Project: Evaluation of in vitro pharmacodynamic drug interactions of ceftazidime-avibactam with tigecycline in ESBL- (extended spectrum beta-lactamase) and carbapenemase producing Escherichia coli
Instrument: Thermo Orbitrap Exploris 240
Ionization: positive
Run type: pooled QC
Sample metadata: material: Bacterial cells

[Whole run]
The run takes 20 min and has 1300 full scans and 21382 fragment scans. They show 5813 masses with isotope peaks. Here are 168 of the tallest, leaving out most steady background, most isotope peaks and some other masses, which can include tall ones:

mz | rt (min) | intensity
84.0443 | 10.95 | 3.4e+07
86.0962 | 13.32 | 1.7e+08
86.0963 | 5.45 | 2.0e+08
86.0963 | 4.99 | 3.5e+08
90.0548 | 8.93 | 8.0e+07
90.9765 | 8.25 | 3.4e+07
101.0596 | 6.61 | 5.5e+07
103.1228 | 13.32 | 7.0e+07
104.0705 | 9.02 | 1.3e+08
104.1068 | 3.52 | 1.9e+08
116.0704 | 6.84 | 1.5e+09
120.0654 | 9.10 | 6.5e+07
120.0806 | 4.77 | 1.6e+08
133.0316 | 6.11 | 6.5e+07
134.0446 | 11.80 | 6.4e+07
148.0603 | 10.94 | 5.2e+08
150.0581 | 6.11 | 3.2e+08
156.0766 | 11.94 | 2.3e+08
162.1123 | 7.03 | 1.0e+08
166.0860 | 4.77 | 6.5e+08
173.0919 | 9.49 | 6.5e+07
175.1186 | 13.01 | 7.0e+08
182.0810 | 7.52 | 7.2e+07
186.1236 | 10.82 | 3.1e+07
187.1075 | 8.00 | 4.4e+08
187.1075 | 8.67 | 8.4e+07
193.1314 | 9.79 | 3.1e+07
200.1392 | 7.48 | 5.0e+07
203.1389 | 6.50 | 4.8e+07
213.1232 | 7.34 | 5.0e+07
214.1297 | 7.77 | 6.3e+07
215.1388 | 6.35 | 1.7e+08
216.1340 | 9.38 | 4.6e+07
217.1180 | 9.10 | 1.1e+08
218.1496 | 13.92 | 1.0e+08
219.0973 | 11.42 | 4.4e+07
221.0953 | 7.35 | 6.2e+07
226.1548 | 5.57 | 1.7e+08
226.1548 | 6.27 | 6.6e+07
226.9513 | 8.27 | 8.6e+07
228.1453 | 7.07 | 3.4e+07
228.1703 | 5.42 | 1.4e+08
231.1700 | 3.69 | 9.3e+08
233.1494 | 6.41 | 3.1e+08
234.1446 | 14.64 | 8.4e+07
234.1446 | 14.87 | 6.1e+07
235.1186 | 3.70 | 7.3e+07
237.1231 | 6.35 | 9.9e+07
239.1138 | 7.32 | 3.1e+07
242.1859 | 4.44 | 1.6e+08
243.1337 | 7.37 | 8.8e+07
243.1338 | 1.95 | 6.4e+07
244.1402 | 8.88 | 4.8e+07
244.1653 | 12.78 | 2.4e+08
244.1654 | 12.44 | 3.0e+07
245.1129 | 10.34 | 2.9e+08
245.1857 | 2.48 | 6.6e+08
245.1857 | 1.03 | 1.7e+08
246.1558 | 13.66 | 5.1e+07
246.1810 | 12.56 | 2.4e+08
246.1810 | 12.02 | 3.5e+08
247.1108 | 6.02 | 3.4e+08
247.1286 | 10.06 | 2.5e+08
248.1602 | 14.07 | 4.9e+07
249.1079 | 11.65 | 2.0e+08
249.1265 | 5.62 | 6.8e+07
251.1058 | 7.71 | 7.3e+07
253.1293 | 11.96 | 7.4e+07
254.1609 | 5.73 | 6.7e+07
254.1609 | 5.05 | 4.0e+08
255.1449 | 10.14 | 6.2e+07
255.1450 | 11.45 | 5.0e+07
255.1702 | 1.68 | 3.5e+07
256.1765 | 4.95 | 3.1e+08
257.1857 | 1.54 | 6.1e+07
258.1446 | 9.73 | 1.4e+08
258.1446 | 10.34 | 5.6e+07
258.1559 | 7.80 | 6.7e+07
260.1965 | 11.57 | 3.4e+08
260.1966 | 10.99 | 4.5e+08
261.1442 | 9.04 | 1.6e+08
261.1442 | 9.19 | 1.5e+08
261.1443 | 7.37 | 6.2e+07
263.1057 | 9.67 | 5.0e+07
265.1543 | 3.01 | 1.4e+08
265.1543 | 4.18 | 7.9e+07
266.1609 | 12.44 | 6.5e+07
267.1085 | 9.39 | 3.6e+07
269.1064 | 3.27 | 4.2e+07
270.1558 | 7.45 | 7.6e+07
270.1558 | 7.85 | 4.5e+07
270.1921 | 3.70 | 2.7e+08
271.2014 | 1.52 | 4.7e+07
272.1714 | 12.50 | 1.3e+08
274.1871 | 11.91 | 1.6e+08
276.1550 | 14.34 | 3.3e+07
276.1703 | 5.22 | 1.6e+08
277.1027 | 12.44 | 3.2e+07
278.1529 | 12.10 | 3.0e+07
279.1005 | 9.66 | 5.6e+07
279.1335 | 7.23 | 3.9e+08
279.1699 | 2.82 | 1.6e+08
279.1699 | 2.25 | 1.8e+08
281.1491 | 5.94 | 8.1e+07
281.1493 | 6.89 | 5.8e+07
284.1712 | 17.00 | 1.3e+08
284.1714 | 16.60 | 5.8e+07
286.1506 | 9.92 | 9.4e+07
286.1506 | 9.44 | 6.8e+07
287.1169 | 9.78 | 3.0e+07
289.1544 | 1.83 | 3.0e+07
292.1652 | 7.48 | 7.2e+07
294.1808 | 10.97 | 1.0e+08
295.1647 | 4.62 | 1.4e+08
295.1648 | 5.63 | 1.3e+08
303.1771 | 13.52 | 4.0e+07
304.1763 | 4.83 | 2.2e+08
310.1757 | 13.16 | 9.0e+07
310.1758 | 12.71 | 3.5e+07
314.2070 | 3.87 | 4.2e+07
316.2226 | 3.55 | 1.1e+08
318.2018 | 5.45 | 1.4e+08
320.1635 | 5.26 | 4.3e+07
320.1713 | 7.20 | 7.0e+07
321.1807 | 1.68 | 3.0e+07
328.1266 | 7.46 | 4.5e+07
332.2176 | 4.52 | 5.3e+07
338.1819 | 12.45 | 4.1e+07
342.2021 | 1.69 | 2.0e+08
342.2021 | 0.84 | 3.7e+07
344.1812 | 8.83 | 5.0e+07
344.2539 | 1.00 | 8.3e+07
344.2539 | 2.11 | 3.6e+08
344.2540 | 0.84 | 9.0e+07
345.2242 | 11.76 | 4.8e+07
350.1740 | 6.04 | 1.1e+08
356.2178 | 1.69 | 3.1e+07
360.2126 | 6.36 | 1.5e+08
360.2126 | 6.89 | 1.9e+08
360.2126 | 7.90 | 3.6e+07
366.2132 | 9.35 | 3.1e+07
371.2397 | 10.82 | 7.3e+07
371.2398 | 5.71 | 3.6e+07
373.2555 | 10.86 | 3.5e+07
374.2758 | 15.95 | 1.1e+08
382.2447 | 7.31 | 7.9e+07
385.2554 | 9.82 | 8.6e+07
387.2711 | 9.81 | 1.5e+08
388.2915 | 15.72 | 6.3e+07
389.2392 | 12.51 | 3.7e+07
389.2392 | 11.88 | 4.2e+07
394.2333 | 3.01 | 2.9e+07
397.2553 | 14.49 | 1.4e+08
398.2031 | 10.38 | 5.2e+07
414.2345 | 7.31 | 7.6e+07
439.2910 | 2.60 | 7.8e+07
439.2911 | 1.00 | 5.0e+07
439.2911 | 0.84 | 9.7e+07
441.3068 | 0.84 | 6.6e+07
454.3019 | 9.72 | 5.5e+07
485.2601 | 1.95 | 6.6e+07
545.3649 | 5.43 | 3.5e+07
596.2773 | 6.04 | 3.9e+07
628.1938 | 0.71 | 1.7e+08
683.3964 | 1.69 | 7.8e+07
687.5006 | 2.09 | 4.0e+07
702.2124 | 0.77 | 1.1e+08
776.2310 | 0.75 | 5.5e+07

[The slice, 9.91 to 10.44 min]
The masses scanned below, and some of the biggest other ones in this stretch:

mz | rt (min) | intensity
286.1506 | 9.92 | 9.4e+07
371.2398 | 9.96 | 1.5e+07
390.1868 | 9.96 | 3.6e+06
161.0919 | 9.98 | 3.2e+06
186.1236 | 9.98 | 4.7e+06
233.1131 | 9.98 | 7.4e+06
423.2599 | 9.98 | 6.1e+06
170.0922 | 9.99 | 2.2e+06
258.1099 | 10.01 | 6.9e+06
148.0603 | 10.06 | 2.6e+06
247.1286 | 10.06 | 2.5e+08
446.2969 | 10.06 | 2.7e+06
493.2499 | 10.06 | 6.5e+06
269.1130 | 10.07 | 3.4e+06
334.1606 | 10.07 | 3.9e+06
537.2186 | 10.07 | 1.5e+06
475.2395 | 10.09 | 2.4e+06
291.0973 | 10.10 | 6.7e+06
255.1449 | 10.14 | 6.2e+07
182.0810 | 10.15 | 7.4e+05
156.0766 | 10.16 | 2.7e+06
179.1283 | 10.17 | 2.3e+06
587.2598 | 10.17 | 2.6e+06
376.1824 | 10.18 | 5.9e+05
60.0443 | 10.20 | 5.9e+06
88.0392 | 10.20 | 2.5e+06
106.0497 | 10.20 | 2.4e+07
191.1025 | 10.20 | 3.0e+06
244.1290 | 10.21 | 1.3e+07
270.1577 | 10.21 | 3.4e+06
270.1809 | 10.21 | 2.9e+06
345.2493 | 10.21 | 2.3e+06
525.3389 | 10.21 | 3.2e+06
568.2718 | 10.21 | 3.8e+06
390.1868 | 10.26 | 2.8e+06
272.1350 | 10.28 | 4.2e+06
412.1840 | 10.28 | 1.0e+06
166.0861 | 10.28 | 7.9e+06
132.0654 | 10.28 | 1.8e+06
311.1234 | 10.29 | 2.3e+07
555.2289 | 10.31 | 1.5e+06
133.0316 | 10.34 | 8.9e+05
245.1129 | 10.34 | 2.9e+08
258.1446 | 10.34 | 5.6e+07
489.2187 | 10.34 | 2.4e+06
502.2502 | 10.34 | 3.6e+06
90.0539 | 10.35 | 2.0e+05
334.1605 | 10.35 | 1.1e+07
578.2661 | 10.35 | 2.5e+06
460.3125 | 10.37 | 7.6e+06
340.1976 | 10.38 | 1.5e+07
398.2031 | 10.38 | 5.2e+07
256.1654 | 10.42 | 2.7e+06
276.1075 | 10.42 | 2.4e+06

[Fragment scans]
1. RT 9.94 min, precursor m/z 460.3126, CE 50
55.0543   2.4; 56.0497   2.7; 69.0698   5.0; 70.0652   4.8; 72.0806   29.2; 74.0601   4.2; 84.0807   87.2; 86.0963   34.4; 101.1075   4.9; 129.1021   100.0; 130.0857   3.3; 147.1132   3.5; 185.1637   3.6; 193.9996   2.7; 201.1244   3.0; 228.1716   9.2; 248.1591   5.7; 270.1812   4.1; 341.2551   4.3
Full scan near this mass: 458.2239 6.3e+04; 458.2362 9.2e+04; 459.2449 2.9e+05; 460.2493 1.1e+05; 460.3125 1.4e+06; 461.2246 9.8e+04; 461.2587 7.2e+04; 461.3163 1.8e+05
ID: Likely formula C21H41N5O6 ([M+H]+, ion C21H42N5O6+). (p = 0.91).
Ranked candidates for C21H41N5O6 [M+H]+:
CC(C)CC(NC(=O)C(NC(=O)C(N)CCCCN)C(C)C)C(=O)NC(C(=O)O)C(C)O (in silico), p=8%
CCC(C)C(NC(=O)C(NC(=O)C(N)CCCCN)C(C)C)C(=O)NC(C(=O)O)C(C)O (in silico), p=3%
not listed, p=89%
Annotated peaks:
341.2551 = C17H33N4O3+ (C4H9NO3 lost)
270.1812 = C13H24N3O3+ (C8H18N2O3 lost)
129.1021 = C6H13N2O+
101.1075 = C5H13N2+
86.0963 = C5H12N+
84.0807 = C5H10N+
74.0601 = C3H8NO+
72.0806 = C4H10N+
70.0652 = C4H8N+
69.0698 = C5H9+

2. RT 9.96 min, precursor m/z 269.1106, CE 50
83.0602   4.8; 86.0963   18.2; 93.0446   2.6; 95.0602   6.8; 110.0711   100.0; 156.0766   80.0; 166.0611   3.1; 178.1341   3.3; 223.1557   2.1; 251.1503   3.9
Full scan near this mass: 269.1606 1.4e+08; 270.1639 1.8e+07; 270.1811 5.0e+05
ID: Likely formula C10H18N2O5 ([M+Na]+, ion C10H18N2NaO5+). This ion alone may not settle the call. (p = 0.93).
Annotated peaks:
95.0602 = C5H7N2+ (C5H11NaO5 lost)
86.0963 = C5H12N+ (C5H6NNaO5 lost)
83.0602 = C4H7N2+ (C6H11NaO5 lost)

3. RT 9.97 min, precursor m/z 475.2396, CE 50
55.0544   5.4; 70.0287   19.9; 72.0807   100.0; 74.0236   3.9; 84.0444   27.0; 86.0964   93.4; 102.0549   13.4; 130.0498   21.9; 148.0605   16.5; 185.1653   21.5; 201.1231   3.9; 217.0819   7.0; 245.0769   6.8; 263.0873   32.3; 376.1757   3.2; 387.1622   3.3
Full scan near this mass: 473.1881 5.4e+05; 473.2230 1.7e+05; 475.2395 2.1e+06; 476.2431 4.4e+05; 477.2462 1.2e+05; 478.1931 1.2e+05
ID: Likely formula C20H34N4O9 ([M+H]+, ion C20H35N4O9+). (p = 1.00). Likely class: Polypeptides.
Annotated peaks:
263.0873 = C9H15N2O7+
245.0769 = C9H13N2O6+
217.0819 = C8H13N2O5+
185.1653 = C10H21N2O+
148.0605 = C5H10NO4+
130.0498 = C5H8NO3+
102.0549 = C4H8NO2+
86.0964 = C5H12N+
84.0444 = C4H6NO+
72.0807 = C4H10N+
70.0287 = C3H4NO+
55.0544 = C4H7+

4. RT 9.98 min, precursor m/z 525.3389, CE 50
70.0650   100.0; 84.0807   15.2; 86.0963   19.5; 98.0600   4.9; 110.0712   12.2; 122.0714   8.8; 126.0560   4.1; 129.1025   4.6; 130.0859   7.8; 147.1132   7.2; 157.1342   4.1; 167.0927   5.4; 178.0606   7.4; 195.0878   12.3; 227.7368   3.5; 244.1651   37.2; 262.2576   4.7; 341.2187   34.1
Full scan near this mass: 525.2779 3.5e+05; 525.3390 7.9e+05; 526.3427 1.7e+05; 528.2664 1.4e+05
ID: Likely formula C25H44N6O6 ([M+H]+, ion C25H45N6O6+). (p = 0.98). Likely class: Polypeptides.
Ranked candidates for C25H44N6O6 [M+H]+:
CCC(C)C(NC(=O)C(C)N)C(=O)N1CCCC1C(=O)N1CCCC1C(=O)NC(CCCCN)C(=O)O (in silico), p=15%
CC(C)CC(NC(=O)C(C)N)C(=O)N1CCCC1C(=O)N1CCCC1C(=O)NC(CCCCN)C(=O)O (in silico), p=9%
not listed, p=76%
Annotated peaks:
341.2187 = C16H29N4O4+ (C9H16N2O2 lost)
244.1651 = C11H22N3O3+
195.0878 = C8H11N4O2+
178.0606 = C8H8N3O2+
167.0927 = C7H11N4O+
157.1342 = C8H17N2O+
147.1132 = C6H15N2O2+
130.0859 = C6H12NO2+
129.1025 = C6H13N2O+
122.0714 = C6H8N3+
110.0712 = C5H8N3+
98.0600 = C5H8NO+
86.0963 = C5H12N+
84.0807 = C5H10N+
70.0650 = C4H8N+

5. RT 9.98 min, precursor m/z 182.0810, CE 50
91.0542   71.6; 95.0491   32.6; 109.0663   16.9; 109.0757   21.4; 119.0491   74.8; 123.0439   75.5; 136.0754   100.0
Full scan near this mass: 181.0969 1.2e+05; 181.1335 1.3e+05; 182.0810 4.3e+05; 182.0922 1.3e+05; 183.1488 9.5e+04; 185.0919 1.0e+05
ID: Putatively Tyrosine (C9H11NO3, [M+H]+): NC(Cc1ccc(O)cc1)C(=O)O. Class: Organic acids and derivatives > Carboxylic acids and derivatives.
Annotated peaks:
136.0754 = C8H10NO+ tyrosine immonium
123.0439 = C7H7O2+ (C2H5NO lost)
119.0491 = C8H7O+ (CH5NO2 lost)
95.0491 = C6H7O+ (*c1ccc(O)cc1)
91.0542 = C7H7+ benzyl/tropylium

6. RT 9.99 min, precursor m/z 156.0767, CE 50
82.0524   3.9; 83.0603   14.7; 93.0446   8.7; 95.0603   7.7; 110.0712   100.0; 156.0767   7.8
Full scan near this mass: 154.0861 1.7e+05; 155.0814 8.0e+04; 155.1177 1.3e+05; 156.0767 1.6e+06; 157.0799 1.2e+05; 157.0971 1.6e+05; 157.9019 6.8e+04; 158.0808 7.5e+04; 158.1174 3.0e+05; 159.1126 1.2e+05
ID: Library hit: histidine; C6H9N3O2; [M+H]+; NC(Cc1cnc[nH]1)C(=O)O. (Organic acids and derivatives / Carboxylic acids and derivatives).
Annotated peaks:
156.0767 = C6H10N3O2+ precursor
110.0712 = C5H8N3+ histidine immonium
95.0603 = C5H7N2+ (CH3NO2 lost)
93.0446 = C5H5N2+ (CH5NO2 lost)
83.0603 = C4H7N2+ (*Cc1cnc[nH]1)

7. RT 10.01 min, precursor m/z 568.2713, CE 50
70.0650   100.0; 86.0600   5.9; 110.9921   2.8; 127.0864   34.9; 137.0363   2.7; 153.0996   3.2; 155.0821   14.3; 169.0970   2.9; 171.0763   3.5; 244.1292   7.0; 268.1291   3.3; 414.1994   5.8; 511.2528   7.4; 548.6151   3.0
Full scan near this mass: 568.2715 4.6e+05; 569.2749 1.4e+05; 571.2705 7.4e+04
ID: Likely formula C24H37N7O9 ([M+H]+, ion C24H38N7O9+). (p = 1.00). Likely class: Polypeptides.
Ranked candidates for C24H37N7O9 [M+H]+:
CC(NC(=O)C1CCCN1C(=O)CNC(=O)C1CC(O)CN1C(=O)C1CCCN1C(=O)CN)C(=O)NCC(=O)O (in silico), p=18%
not listed, p=82%
Annotated peaks:
244.1292 = C10H18N3O4+
155.0821 = C7H11N2O2+
127.0864 = C6H11N2O+
86.0600 = C4H8NO+
70.0650 = C4H8N+

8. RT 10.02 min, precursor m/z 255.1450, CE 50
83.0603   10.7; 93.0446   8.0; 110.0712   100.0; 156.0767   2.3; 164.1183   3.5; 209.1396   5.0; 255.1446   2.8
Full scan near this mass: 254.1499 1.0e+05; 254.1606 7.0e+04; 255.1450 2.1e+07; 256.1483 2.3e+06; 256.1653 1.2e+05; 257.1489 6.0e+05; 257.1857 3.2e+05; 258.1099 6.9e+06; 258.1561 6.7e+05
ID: Level 3: C11H18N4O3 | [M+H]+ | histidyl-dl-valine or isomer | CC(C)C(NC(=O)C(N)Cc1c[nH]cn1)C(=O)O. Class: Organic acids and derivatives > Carboxylic acids and derivatives.
Annotated peaks:
255.1446 = C11H19N4O3+ precursor
209.1396 = C10H17N4O+ (CH2O2 lost)
164.1183 = C9H14N3+ (C2H5NO3 lost)
156.0767 = C6H10N3O2+ (C5H9NO lost)
110.0712 = C5H8N3+ (C6H11NO3 lost)
93.0446 = C5H5N2+ (C6H14N2O3 lost)
83.0603 = C4H7N2+ (C7H12N2O3 lost)

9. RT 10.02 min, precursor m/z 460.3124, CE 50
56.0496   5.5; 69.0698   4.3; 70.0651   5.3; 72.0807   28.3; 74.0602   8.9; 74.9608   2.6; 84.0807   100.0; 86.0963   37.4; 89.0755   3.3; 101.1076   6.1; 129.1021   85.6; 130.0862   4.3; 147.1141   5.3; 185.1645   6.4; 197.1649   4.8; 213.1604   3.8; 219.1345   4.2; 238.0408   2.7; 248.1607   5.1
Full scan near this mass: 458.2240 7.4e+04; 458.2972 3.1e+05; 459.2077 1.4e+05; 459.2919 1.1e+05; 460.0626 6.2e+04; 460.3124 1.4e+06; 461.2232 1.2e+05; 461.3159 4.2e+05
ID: The ion is C21H42N5O6+. (p = 0.98).
Annotated peaks:
248.1607 = C10H22N3O4+
219.1345 = C9H19N2O4+
197.1649 = C11H21N2O+
185.1645 = C10H21N2O+
130.0862 = C6H12NO2+
129.1021 = C6H13N2O+
101.1076 = C5H13N2+
86.0963 = C5H12N+
84.0807 = C5H10N+
74.0602 = C3H8NO+
72.0807 = C4H10N+
70.0651 = C4H8N+
69.0698 = C5H9+
56.0496 = C3H6N+

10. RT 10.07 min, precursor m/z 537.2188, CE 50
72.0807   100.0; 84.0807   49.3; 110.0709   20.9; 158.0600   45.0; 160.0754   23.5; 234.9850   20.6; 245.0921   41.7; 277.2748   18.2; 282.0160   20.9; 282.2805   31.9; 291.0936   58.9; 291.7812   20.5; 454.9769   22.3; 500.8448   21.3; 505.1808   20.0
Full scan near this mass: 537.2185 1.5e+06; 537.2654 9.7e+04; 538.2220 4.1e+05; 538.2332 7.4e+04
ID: By mass alone: 110.0709 C5H8N3+, 84.0807 C5H10N+, 72.0807 C4H10N+. Commonly read as 110.0709 (histidine immonium), 84.0807 (lysine or pipecolate immonium), though other structures fit.

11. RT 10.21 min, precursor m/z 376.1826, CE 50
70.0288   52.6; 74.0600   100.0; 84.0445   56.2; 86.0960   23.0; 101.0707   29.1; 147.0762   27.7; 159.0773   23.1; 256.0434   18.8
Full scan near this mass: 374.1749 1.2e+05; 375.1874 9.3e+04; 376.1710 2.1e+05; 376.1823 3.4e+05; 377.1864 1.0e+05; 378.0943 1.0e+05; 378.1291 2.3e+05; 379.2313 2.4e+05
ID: Tentative formulas, best first: C14H26N5O7+ 0.65. The first would be C14H25N5O7 as [M+H]+. If C14H26N5O7+: peaks explained: 159.0773 C6H11N2O3+, 147.0762 C5H11N2O3+, 101.0707 C4H9N2O+, 86.0960 C5H12N+, 84.0445 C4H6NO+, 74.0600 C3H8NO+, 70.0288 C3H4NO+.

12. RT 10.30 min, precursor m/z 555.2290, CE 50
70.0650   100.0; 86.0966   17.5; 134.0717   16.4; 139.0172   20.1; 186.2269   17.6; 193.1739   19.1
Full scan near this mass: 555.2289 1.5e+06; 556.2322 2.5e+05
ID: By mass alone: 86.0966 C5H12N+, 70.0650 C4H8N+. Commonly read as 86.0966 (leucine or isoleucine immonium), 70.0650 (proline immonium), though other structures fit.

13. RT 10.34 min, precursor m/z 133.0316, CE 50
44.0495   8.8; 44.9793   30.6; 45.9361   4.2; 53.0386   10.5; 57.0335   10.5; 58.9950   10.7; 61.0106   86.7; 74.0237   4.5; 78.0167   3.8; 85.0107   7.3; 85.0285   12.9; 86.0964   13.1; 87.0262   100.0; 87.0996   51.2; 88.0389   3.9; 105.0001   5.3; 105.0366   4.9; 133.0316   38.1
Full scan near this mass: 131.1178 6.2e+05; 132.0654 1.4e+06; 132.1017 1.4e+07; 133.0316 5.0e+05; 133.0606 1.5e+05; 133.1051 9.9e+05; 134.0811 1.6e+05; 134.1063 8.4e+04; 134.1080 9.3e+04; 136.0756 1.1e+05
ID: Neutral losses: CH2O2 to 87.0262. By mass alone: 85.0285 C4H5O2+, 57.0335 C3H5O+, 53.0386 C4H5+. The spectrum may be mixed.

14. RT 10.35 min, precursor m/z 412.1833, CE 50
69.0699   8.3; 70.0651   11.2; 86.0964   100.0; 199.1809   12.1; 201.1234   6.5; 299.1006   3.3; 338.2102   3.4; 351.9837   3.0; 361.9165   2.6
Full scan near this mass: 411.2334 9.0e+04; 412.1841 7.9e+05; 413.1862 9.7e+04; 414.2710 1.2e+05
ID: Tentative composition C15H31N3O8P+. (p = 0.68).
Annotated peaks:
201.1234 = C9H17N2O3+
199.1809 = C11H23N2O+
86.0964 = C5H12N+
70.0651 = C4H8N+
69.0699 = C5H9+

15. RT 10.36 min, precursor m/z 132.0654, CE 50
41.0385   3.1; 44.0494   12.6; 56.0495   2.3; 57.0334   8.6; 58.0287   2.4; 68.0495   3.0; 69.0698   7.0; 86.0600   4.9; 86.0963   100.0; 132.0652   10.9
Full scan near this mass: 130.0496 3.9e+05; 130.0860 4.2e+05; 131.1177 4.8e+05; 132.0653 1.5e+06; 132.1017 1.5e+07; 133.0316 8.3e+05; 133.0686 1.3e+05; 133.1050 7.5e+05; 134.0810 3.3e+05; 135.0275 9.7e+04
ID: The ion is C5H10NO3+. Some main peaks are unassigned, so the spectrum may be mixed. The spectrum may be mixed.

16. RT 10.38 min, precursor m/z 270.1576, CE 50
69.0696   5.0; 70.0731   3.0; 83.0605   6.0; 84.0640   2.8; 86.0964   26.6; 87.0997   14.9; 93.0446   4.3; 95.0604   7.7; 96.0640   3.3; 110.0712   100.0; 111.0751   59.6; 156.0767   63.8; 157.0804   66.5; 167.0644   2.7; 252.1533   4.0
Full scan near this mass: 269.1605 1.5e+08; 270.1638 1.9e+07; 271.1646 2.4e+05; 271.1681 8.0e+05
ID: By mass alone: 156.0767 C6H10N3O2+, 110.0712 C5H8N3+, 95.0604 C5H7N2+, 86.0964 C5H12N+, 83.0605 C4H7N2+, 69.0696 C5H9+. Commonly read as 110.0712 (histidine immonium), 86.0964 (leucine or isoleucine immonium), though other structures fit. The spectrum may be mixed.

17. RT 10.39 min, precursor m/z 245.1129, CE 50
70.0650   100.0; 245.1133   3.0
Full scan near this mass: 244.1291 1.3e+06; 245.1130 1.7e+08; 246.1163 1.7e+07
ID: Likely formula C10H16N2O5 ([M+H]+, ion C10H17N2O5+). (p = 0.74). Likely class: Carboxylic acids and derivatives. This scan alone may not settle the call.
Ranked candidates:
Prolylglutamic acid, O=C(O)CCC(NC(=O)C1CCCN1)C(=O)O as [M+H]+, p=25%
CC(CO)C(N)C(=O)NC(CCC(=O)O)C(=O)O as [M+H-H2O]+ (in silico), p=3%
not listed, p=72%
Annotated peaks:
245.1133 = C10H17N2O5+ precursor
70.0650 = C4H8N+ (C6H9NO5 lost)

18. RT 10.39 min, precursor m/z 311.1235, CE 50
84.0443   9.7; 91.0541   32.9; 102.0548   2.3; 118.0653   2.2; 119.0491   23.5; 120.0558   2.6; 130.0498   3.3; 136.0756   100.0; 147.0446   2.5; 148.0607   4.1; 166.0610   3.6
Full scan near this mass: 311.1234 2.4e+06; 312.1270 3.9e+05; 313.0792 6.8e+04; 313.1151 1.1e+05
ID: Likely tyrosylglutamic acid, NC(Cc1ccc(O)cc1)C(=O)NC(CCC(=O)O)C(=O)O or a close isomer (C14H18N2O6, [M+H]+). (p = 0.77). Likely class: Carboxylic acids and derivatives.
Annotated peaks:
148.0607 = C5H10NO4+ (C9H9NO2 lost)
136.0756 = C8H10NO+ (C6H9NO5 lost)
119.0491 = C8H7O+ (C6H12N2O5 lost)
91.0541 = C7H7+
84.0443 = C4H6NO+

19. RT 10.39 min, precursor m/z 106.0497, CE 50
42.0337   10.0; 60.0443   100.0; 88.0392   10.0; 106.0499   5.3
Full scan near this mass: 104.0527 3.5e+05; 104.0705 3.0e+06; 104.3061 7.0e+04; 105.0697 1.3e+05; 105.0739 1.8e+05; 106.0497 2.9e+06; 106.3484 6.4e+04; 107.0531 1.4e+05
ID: [M+H]+ of C3H7NO3, probably SERINE, NC(CO)C(=O)O. (p = 0.72). Likely class: Carboxylic acids and derivatives.
Ranked candidates for C3H7NO3 [M+H]+:
SERINE, NC(CO)C(=O)O, p=72%
not listed, p=28%
Annotated peaks:
106.0499 = C3H8NO3+ precursor
88.0392 = C3H6NO2+ (H2O lost)
60.0443 = C2H6NO+ (CH2O2 lost)
42.0337 = C2H4N+ (CH2O2 + H2O lost)

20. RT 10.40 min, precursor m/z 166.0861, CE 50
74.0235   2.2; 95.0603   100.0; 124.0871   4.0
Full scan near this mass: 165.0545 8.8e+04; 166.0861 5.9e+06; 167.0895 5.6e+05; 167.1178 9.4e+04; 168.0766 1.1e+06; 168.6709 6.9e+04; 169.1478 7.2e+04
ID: The ion is C9H12NO2+. This scan alone may not settle the call. Some main peaks are unassigned, so the spectrum may be mixed.

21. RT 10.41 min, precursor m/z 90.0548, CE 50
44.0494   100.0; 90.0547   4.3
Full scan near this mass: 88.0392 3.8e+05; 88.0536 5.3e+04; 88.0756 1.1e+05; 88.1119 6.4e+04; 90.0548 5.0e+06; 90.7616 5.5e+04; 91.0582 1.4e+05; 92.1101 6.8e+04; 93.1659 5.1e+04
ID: [M+H]+ of C3H7NO2; best candidate, uncertain: Alanine, CC(N)C(=O)O. (p = 0.51).
Ranked candidates for C3H7NO2 [M+H]+:
Alanine, CC(N)C(=O)O, p=51%
Sarcosine, CNCC(=O)O, p=13%
not listed, p=36%
Annotated peaks:
90.0547 = C3H8NO2+ precursor
44.0494 = C2H6N+ (CH2O2 lost)

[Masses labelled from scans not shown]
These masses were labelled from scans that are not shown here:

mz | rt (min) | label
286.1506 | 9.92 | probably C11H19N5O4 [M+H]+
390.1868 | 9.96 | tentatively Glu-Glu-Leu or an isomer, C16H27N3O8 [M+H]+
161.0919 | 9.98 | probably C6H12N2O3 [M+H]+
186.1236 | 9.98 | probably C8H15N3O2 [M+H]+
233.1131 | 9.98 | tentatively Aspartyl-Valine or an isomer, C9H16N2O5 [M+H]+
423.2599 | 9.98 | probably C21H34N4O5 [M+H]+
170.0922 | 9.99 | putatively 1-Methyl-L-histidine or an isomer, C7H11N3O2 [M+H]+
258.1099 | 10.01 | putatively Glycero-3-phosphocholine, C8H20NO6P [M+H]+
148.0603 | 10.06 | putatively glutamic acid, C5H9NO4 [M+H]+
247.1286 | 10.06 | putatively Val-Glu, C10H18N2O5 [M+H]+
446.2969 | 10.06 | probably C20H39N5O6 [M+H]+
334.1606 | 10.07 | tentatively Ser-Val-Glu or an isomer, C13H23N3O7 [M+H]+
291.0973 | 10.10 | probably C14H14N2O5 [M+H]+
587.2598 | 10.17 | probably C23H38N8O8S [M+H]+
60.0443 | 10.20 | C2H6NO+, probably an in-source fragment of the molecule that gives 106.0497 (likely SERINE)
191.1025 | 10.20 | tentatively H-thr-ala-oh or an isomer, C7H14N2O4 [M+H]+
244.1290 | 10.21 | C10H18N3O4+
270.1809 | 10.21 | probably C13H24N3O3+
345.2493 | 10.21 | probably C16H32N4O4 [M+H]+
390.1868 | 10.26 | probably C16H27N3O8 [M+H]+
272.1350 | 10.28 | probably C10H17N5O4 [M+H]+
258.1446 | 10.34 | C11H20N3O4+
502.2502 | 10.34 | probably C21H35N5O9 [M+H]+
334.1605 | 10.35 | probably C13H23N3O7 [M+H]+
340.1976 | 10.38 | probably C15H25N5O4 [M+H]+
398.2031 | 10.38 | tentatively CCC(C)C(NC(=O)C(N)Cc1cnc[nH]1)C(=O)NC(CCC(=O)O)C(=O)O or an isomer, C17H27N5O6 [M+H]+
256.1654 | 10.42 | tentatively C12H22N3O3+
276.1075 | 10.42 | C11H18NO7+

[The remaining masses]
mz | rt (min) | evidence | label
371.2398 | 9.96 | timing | probably [2M+H]+ of the molecule that gives 186.1236 (C8H15N3O2)
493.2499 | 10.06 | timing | probably [2M+H]+ of the molecule that gives 247.1286 (putatively Val-Glu)
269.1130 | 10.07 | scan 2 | probably C10H18N2O5 [M+Na]+
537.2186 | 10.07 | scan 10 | unlabelled
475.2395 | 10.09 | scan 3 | probably C20H34N4O9 [M+H]+
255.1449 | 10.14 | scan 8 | tentatively histidyl-dl-valine or an isomer, C11H18N4O3 [M+H]+
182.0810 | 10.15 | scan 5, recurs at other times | putatively Tyrosine, C9H11NO3 [M+H]+ (perhaps background, or a peak's tail)
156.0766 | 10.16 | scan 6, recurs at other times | putatively histidine, C6H9N3O2 [M+H]+ (perhaps background, or a peak's tail)
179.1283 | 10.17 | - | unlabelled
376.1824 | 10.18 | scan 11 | unlabelled
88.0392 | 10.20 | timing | probably [M+H-H2O]+ of the molecule that gives 106.0497 (likely SERINE)
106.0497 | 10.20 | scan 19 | likely SERINE, C3H7NO3 [M+H]+
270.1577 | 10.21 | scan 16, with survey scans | probably an isotope peak of 269.1605
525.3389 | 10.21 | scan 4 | probably C25H44N6O6 [M+H]+
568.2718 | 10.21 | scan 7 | probably C24H37N7O9 [M+H]+
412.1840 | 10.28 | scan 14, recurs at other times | tentatively C15H31N3O8P+ (perhaps background, or a peak's tail)
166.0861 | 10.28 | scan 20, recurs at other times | probably C9H12NO2+ (the spectrum may be mixed) (perhaps background, or a peak's tail)
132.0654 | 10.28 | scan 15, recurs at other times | probably C5H10NO3+ (the spectrum may be mixed) (perhaps background, or a peak's tail)
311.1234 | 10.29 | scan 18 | likely tyrosylglutamic acid or an isomer, C14H18N2O6 [M+H]+
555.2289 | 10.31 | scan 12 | unlabelled
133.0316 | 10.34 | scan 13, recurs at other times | unlabelled (perhaps background, or a peak's tail)
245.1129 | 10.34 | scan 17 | probably C10H16N2O5 [M+H]+
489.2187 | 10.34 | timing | probably [2M+H]+ of the molecule that gives 245.1129 (C10H16N2O5)
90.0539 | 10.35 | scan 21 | tentatively Alanine, C3H7NO2 [M+H]+
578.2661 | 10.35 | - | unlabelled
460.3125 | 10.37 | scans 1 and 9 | probably C21H41N5O6 [M+H]+

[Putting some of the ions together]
- At 9.98 min, 2 masses probably come from one molecule, C8H15N3O2: 186.1236 [M+H]+ and 371.2398 [2M+H]+.
- At 10.06 min, 2 masses probably come from one molecule, putatively Val-Glu (C10H18N2O5): 247.1286 [M+H]+ and 493.2499 [2M+H]+.
- At 10.20 min, 3 masses probably come from one molecule, likely SERINE (C3H7NO3): 106.0497 [M+H]+, 88.0392 [M+H-H2O]+ and 60.0443 fragment.
- At 10.34 min, 2 masses probably come from one molecule, C10H16N2O5: 245.1129 [M+H]+ and 489.2187 [2M+H]+.